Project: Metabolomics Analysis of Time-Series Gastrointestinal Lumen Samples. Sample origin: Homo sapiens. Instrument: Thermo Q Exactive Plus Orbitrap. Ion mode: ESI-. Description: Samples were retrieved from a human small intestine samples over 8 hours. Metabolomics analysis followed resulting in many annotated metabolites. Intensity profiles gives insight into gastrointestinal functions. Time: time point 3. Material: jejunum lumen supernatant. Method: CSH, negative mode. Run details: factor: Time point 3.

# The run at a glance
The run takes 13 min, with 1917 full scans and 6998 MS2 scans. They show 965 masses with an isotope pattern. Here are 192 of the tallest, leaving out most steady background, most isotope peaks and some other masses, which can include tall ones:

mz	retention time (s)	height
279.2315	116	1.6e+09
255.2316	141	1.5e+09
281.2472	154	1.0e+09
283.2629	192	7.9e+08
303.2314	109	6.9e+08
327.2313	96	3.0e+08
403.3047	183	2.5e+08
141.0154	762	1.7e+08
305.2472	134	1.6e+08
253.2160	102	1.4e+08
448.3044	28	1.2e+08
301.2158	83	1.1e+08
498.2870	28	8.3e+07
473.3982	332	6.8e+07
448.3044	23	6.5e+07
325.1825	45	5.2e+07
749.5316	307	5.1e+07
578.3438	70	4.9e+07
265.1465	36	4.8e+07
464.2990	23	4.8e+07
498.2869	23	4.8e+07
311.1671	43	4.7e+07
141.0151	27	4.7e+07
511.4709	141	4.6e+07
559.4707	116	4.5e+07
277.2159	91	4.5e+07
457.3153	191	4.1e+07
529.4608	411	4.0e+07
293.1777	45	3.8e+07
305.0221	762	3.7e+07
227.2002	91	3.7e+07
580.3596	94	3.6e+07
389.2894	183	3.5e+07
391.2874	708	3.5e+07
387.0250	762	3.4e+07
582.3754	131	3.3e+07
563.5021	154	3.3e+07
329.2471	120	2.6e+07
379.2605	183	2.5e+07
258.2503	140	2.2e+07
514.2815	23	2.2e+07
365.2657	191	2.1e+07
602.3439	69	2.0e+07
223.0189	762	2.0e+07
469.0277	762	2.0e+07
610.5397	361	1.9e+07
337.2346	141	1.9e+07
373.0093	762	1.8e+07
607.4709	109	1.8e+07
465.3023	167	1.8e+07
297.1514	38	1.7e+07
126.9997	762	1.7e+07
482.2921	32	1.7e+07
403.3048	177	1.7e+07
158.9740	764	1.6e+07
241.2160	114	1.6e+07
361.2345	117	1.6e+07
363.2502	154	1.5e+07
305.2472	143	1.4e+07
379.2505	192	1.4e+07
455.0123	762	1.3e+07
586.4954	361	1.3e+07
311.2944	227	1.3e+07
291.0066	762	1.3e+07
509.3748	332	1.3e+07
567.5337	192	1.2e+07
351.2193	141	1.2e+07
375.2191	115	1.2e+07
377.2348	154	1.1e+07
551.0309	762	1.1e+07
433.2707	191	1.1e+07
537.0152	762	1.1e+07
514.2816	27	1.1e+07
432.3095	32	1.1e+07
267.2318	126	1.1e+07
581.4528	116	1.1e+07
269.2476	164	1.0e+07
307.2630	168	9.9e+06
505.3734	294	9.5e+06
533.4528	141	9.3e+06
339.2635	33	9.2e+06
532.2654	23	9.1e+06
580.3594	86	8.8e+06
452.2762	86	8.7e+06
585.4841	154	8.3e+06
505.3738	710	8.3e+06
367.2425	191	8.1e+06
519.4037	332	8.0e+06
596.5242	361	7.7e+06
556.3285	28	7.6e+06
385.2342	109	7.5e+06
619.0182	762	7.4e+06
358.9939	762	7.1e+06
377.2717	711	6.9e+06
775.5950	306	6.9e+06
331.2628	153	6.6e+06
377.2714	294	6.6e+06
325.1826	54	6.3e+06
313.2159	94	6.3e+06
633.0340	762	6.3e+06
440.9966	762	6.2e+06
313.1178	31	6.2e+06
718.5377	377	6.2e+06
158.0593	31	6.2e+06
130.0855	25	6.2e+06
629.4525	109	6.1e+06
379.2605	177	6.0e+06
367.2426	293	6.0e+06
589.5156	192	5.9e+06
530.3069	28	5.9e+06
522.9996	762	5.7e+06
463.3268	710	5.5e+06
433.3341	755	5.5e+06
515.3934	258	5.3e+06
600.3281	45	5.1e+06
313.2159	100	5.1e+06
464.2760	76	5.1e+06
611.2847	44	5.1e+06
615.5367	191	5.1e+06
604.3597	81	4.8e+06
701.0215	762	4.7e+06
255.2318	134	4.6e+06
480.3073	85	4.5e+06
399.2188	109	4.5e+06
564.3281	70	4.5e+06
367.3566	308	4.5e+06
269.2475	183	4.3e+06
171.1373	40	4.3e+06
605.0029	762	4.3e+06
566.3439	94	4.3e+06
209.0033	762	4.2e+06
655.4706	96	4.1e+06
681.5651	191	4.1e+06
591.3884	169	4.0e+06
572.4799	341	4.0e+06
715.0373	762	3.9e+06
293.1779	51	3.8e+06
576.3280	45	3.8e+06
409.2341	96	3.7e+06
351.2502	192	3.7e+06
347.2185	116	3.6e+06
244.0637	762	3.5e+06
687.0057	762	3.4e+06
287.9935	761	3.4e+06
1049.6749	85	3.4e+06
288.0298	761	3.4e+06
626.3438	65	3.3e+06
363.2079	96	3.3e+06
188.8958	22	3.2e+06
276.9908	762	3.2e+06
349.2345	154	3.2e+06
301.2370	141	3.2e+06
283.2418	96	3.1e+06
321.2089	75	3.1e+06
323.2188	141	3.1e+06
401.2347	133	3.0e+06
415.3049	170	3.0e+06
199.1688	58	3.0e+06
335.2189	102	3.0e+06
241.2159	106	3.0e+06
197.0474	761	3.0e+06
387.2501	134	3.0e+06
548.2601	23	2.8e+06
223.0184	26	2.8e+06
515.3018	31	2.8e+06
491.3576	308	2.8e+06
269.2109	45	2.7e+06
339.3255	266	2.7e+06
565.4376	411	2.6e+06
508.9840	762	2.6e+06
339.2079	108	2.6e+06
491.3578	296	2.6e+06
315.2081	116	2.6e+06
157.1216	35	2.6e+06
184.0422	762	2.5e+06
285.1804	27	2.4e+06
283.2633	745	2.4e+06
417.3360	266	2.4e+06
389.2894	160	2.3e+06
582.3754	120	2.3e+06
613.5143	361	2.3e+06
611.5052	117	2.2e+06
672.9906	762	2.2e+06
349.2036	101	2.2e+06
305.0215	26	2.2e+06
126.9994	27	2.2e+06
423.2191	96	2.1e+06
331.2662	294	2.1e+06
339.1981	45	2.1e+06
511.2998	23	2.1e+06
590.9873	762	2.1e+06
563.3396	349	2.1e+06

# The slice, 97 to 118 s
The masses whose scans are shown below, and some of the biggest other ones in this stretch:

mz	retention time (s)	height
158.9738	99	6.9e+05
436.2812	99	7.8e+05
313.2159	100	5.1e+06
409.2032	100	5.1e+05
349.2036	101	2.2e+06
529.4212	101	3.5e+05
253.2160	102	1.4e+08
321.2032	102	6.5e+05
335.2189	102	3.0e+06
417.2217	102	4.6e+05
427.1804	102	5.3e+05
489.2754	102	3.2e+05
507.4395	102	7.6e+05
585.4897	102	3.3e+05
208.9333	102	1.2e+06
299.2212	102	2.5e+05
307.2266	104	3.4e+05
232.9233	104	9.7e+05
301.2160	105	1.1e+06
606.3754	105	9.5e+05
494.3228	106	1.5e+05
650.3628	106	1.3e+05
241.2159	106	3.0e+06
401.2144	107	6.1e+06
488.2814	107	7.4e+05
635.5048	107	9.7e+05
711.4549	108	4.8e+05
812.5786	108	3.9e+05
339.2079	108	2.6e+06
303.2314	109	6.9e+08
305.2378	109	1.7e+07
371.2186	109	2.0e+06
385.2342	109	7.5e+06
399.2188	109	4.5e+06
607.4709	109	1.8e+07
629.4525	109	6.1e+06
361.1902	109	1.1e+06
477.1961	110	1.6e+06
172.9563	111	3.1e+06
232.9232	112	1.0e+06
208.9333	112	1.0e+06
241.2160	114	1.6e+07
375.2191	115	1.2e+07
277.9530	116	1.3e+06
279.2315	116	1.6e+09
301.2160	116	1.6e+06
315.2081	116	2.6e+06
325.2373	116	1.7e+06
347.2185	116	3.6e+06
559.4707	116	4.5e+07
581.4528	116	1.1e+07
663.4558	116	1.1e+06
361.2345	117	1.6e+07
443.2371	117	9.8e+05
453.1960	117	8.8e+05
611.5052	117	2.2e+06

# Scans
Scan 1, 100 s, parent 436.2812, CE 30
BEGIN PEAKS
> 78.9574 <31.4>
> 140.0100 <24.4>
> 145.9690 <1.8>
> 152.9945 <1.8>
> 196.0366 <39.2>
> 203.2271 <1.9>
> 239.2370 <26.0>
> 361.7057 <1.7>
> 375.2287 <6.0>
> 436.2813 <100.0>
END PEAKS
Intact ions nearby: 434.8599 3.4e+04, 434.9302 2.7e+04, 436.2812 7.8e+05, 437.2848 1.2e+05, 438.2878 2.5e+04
Composition C21H43NO6P-; not identified further. Confidence 1.00.
Peak formulas, by exact mass:
- 436.2813 C21H43NO6P- (precursor)
- 375.2287 C19H36O5P- loss of C2H7NO
- 239.2370 C16H31O-
- 196.0366 C5H11NO5P-
- 152.9945 C3H6O5P-

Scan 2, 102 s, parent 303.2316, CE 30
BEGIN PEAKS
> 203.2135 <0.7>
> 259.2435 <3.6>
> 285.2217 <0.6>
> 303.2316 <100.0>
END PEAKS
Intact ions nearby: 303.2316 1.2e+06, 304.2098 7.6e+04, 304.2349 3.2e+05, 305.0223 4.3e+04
Composition C20H31O2-; not identified further. This scan alone may not settle the call.

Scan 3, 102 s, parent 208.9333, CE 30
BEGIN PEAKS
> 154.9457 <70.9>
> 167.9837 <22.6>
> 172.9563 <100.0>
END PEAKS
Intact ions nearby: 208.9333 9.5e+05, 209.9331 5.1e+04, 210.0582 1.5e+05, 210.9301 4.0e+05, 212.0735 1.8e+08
Composition C7H4Cl3O-; not identified further. This scan alone may not settle the call. Confidence 0.94.
Peak formulas, by exact mass:
- 172.9563 C7H3Cl2O- loss of HCl

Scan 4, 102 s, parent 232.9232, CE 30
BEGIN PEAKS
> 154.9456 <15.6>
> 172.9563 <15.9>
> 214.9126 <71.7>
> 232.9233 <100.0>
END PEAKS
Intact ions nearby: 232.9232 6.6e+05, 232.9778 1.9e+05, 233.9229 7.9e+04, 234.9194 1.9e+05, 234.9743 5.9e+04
Reads as inorganic or metal-containing ion. Confidence 0.80.

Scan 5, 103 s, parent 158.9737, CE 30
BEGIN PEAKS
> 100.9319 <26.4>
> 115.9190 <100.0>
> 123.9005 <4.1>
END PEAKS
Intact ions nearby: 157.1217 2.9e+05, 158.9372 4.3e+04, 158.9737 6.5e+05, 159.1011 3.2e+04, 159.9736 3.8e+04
Reads as inorganic or metal-containing ion. Confidence 0.80.

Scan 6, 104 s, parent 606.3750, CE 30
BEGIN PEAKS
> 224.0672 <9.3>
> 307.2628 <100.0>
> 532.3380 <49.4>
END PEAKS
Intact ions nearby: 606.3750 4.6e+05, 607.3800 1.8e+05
Tentatively the lipid LPC 20:2 (C28H54NO7P, [M+CH3COO]-). Confidence 0.67.
Peak formulas, by exact mass:
- 532.3380 C27H51NO7P- loss of C3H6O2
- 307.2628 C20H35O2-
- 224.0672 C7H15NO5P-

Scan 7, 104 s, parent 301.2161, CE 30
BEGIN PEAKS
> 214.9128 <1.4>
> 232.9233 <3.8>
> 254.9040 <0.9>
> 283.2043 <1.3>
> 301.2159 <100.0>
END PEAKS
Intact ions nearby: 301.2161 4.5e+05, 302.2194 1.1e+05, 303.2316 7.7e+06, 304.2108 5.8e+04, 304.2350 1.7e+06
Best ion formula, uncertain: C20H29O2-. This scan alone may not settle the call.

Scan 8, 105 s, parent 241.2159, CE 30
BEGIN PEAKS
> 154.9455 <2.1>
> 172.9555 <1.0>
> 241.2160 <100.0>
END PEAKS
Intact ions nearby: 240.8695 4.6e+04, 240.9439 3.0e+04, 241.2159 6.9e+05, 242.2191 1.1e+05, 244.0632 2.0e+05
Best ion formula, uncertain: C15H29O2-. This scan alone may not settle the call.

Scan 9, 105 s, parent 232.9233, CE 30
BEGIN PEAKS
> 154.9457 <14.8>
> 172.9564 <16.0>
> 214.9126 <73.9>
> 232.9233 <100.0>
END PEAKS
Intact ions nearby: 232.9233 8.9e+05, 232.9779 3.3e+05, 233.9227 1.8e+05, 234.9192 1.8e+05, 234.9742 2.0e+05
Reads as inorganic or metal-containing ion. Confidence 0.80.

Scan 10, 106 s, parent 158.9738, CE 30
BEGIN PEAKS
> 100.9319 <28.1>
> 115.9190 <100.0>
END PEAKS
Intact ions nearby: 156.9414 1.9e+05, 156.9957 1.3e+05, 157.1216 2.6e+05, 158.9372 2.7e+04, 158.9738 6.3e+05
Reads as inorganic or metal-containing ion. Confidence 0.80.

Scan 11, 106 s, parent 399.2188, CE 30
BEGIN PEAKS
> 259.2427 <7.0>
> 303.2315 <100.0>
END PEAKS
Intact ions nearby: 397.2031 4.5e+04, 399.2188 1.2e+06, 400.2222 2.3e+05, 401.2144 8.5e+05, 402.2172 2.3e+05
Candidate ion formulas, none certain: C21H35O5S- 0.45. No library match.

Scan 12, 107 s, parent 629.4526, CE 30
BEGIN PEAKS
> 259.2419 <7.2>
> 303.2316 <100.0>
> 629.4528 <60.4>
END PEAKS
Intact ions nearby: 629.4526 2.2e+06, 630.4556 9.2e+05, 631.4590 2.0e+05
Comes out with scan 2, and together they fit one molecule, C20H32O2, as [M-H]- there and [2M+Na-2H]- here. That would make the ion C40H62NaO4-.
Peak formulas, by exact mass:
- 629.4528 C40H62NaO4- (precursor)
- 303.2316 C20H31O2-
- 259.2419 C19H31-

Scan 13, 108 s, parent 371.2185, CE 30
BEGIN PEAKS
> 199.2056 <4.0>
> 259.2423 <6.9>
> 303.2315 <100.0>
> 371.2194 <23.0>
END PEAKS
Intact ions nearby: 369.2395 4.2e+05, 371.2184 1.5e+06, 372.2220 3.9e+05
Appears at about the same time as scan 2, and the two masses fit one molecule, C20H32O2, as [M-H]- there and [M-H+HCOONa]- here. That would make the ion C21H32NaO4-.
Peak formulas, by exact mass:
- 371.2194 C21H32NaO4- (precursor)
- 303.2315 C20H31O2- loss of CHNaO2
- 259.2423 C19H31-
- 199.2056 C13H27O-

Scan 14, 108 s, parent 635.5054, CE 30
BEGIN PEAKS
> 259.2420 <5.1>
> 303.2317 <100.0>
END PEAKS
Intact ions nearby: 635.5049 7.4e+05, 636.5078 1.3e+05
[M-H]- of C42H68O4; a weak lead is CCC=CCC=CCC=CCC=CCCCCCCC(=O)OC(C=CCC=CCC=CCCCCC)CCCCCCCC(=O)O or something close to it. Confidence 0.61.
Peak formulas, by exact mass:
- 303.2317 C20H31O2-
- 259.2420 C19H31-

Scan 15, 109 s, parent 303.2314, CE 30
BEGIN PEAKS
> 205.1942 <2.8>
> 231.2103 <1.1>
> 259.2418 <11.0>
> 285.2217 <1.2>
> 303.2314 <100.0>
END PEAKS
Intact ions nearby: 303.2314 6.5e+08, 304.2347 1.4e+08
Composition C20H31O2-; not identified further. May be an in-source fragment. Confidence 1.00.
Peak formulas, by exact mass:
- 303.2314 C20H31O2- (precursor)
- 285.2217 C20H29O- loss of H2O
- 259.2418 C19H31- loss of CO2
- 231.2103 C17H27- loss of C3H4O2
- 205.1942 C15H25- loss of C5H6O2

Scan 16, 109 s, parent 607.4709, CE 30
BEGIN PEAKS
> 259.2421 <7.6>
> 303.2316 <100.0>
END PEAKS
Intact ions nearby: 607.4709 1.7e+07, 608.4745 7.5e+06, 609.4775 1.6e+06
Elutes with scan 2, and the two masses fit one molecule, C20H32O2, as [M-H]- there and [2M-H]- here. The ion is then C40H63O4-.
Peak formulas, by exact mass:
- 303.2316 C20H31O2-
- 259.2421 C19H31-

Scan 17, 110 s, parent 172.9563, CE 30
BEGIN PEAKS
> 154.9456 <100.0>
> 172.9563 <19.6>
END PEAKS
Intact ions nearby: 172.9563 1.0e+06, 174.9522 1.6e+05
Composition C7H3Cl2O-; not identified further. May be an in-source fragment. Confidence 0.92.

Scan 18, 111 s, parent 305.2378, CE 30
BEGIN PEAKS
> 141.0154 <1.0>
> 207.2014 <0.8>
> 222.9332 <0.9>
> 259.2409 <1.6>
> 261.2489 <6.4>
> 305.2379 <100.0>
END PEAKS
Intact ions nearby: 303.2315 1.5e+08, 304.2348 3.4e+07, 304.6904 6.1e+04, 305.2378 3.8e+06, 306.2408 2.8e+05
Best ion formula, uncertain: C20H31O2-. The selected precursor is its M+2 isotope peak.

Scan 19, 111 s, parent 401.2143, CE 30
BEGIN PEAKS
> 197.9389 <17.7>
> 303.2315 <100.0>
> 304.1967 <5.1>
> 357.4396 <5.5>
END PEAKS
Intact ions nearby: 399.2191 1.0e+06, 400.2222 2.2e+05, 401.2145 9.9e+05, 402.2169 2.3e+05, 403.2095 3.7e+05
Best ion formula, uncertain: C24H33O3S-. Confidence 0.52.
Structure candidates for C24H34O3S [M-H]-, most likely first:
- Spiroxasone, CC(=O)SC1CC2=CC(=O)CCC2(C)C2CCC3(C)C(CCC34CCCO4)C12: 0.14
- something else: 0.86
Peak formulas, by exact mass:
- 303.2315 C20H31O2- loss of C4H2OS

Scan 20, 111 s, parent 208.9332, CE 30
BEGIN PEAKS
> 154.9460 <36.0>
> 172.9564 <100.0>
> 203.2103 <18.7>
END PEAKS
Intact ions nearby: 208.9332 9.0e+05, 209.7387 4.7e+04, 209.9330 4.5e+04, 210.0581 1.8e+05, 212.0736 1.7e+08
C7H4Cl3O-; most likely C7H5Cl3O as [M-H]-. No structure assigned. This scan alone may not settle the call. Confidence 0.78.
Peak formulas, by exact mass:
- 172.9564 C7H3Cl2O- loss of HCl

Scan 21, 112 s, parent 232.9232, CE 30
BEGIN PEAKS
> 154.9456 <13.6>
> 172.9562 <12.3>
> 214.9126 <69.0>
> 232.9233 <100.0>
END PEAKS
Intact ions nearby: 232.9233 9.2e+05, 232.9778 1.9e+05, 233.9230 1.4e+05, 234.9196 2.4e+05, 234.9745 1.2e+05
Reads as inorganic or metal-containing ion. Confidence 0.80.

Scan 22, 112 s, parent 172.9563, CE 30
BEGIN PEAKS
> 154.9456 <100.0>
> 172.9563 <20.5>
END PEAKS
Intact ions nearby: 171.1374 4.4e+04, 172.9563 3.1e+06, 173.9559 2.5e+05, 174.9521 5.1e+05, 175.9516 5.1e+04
Composition C7H3Cl2O-; not identified further. May be an in-source fragment. Confidence 0.92.

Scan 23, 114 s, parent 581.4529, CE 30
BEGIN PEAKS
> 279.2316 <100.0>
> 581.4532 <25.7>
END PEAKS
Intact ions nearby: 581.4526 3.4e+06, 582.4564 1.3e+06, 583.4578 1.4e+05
Composition C36H62NaO4-; not identified further. This ion alone may not settle the call. Confidence 0.93.
Peak formulas, by exact mass:
- 581.4532 C36H62NaO4- (precursor)
- 279.2316 C18H31O2-

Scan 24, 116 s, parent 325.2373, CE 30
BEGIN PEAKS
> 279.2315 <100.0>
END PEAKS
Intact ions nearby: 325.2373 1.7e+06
Composition C19H33O4-; not identified further. Confidence 1.00.
Peak formulas, by exact mass:
- 279.2315 C18H31O2- loss of CH2O2

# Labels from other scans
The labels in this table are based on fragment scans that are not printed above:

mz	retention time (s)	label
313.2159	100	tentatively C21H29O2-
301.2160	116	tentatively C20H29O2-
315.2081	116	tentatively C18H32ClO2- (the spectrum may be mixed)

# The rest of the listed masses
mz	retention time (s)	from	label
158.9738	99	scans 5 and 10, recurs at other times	probably an inorganic or metal-containing ion (perhaps background, or a peak's tail)
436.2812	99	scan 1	C21H43NO6P-
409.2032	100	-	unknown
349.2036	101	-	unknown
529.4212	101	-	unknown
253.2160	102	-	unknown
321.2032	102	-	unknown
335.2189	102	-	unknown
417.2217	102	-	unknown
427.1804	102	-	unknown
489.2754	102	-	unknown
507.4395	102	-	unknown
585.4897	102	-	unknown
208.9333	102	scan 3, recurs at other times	probably C7H4Cl3O- (perhaps background, or a peak's tail)
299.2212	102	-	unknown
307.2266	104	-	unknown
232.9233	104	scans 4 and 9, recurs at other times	probably an inorganic or metal-containing ion (perhaps background, or a peak's tail)
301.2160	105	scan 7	tentatively C20H29O2-
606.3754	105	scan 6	tentatively LPC 20:2, C28H54NO7P [M+CH3COO]-
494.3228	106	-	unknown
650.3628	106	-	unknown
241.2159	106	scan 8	tentatively C15H29O2-
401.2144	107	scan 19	tentatively C24H33O3S-
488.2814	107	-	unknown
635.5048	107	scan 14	tentatively CCC=CCC=CCC=CCC=CCCCCCCC(=O)OC(C=CCC=CCC=CCCCCC)CCCCCCCC(=O)O or an isomer, C42H68O4 [M-H]-
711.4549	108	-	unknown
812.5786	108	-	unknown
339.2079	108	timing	probably [M+Cl]- of the molecule that gives 303.2314 (C20H32O2)
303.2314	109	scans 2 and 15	probably C20H31O2-, which with 339.2079, 371.2186, 385.2342, 607.4709 and 629.4525 fits [M-H]- of C20H32O2
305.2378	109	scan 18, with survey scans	probably an isotope peak of 303.2314
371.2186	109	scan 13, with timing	probably [M-H+HCOONa]- of the molecule that gives 303.2314 (C20H32O2)
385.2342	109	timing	probably [M-H+CH3COONa]- of the molecule that gives 303.2314 (C20H32O2)
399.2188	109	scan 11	unknown
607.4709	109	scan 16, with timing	probably [2M-H]- of the molecule that gives 303.2314 (C20H32O2)
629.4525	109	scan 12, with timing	probably [2M+Na-2H]- of the molecule that gives 303.2314 (C20H32O2)
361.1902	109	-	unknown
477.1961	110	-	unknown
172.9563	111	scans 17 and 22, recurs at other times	probably C7H3Cl2O- (perhaps background, or a peak's tail)
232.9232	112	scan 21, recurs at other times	probably an inorganic or metal-containing ion (perhaps background, or a peak's tail)
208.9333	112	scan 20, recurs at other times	probably C7H5Cl3O [M-H]- (perhaps background, or a peak's tail)
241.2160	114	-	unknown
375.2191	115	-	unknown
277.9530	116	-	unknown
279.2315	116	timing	probably [M-H]- of the molecule that gives 315.2081 (tentatively C18H32O2)
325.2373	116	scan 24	C19H33O4-, which with 347.2185, 361.2345, 559.4707 and 581.4528 fits [M+HCOO]- of C18H32O2
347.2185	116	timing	probably [M-H+HCOONa]- of the molecule that gives 325.2373 (C18H32O2)
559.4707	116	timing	probably [2M-H]- of the molecule that gives 325.2373 (C18H32O2)
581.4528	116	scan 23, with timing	probably [2M+Na-2H]- of the molecule that gives 325.2373 (C18H32O2)
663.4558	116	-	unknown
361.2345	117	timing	probably [M-H+CH3COONa]- of the molecule that gives 325.2373 (C18H32O2)
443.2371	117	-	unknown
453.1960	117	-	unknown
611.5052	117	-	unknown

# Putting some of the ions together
- At 109 s, 6 masses probably come from one molecule, C20H32O2: 303.2314 [M-H]-, 339.2079 [M+Cl]-, 371.2186 [M-H+HCOONa]-, 385.2342 [M-H+CH3COONa]-, 607.4709 [2M-H]- and 629.4525 [2M+Na-2H]-.
- At 116 s, 5 masses probably come from one molecule, C18H32O2: 325.2373 [M+HCOO]-, 347.2185 [M-H+HCOONa]-, 361.2345 [M-H+CH3COONa]-, 559.4707 [2M-H]- and 581.4528 [2M+Na-2H]-.
- At 116 s, 2 masses probably come from one molecule, C18H32O2: 315.2081 [M+Cl]- and 279.2315 [M-H]-.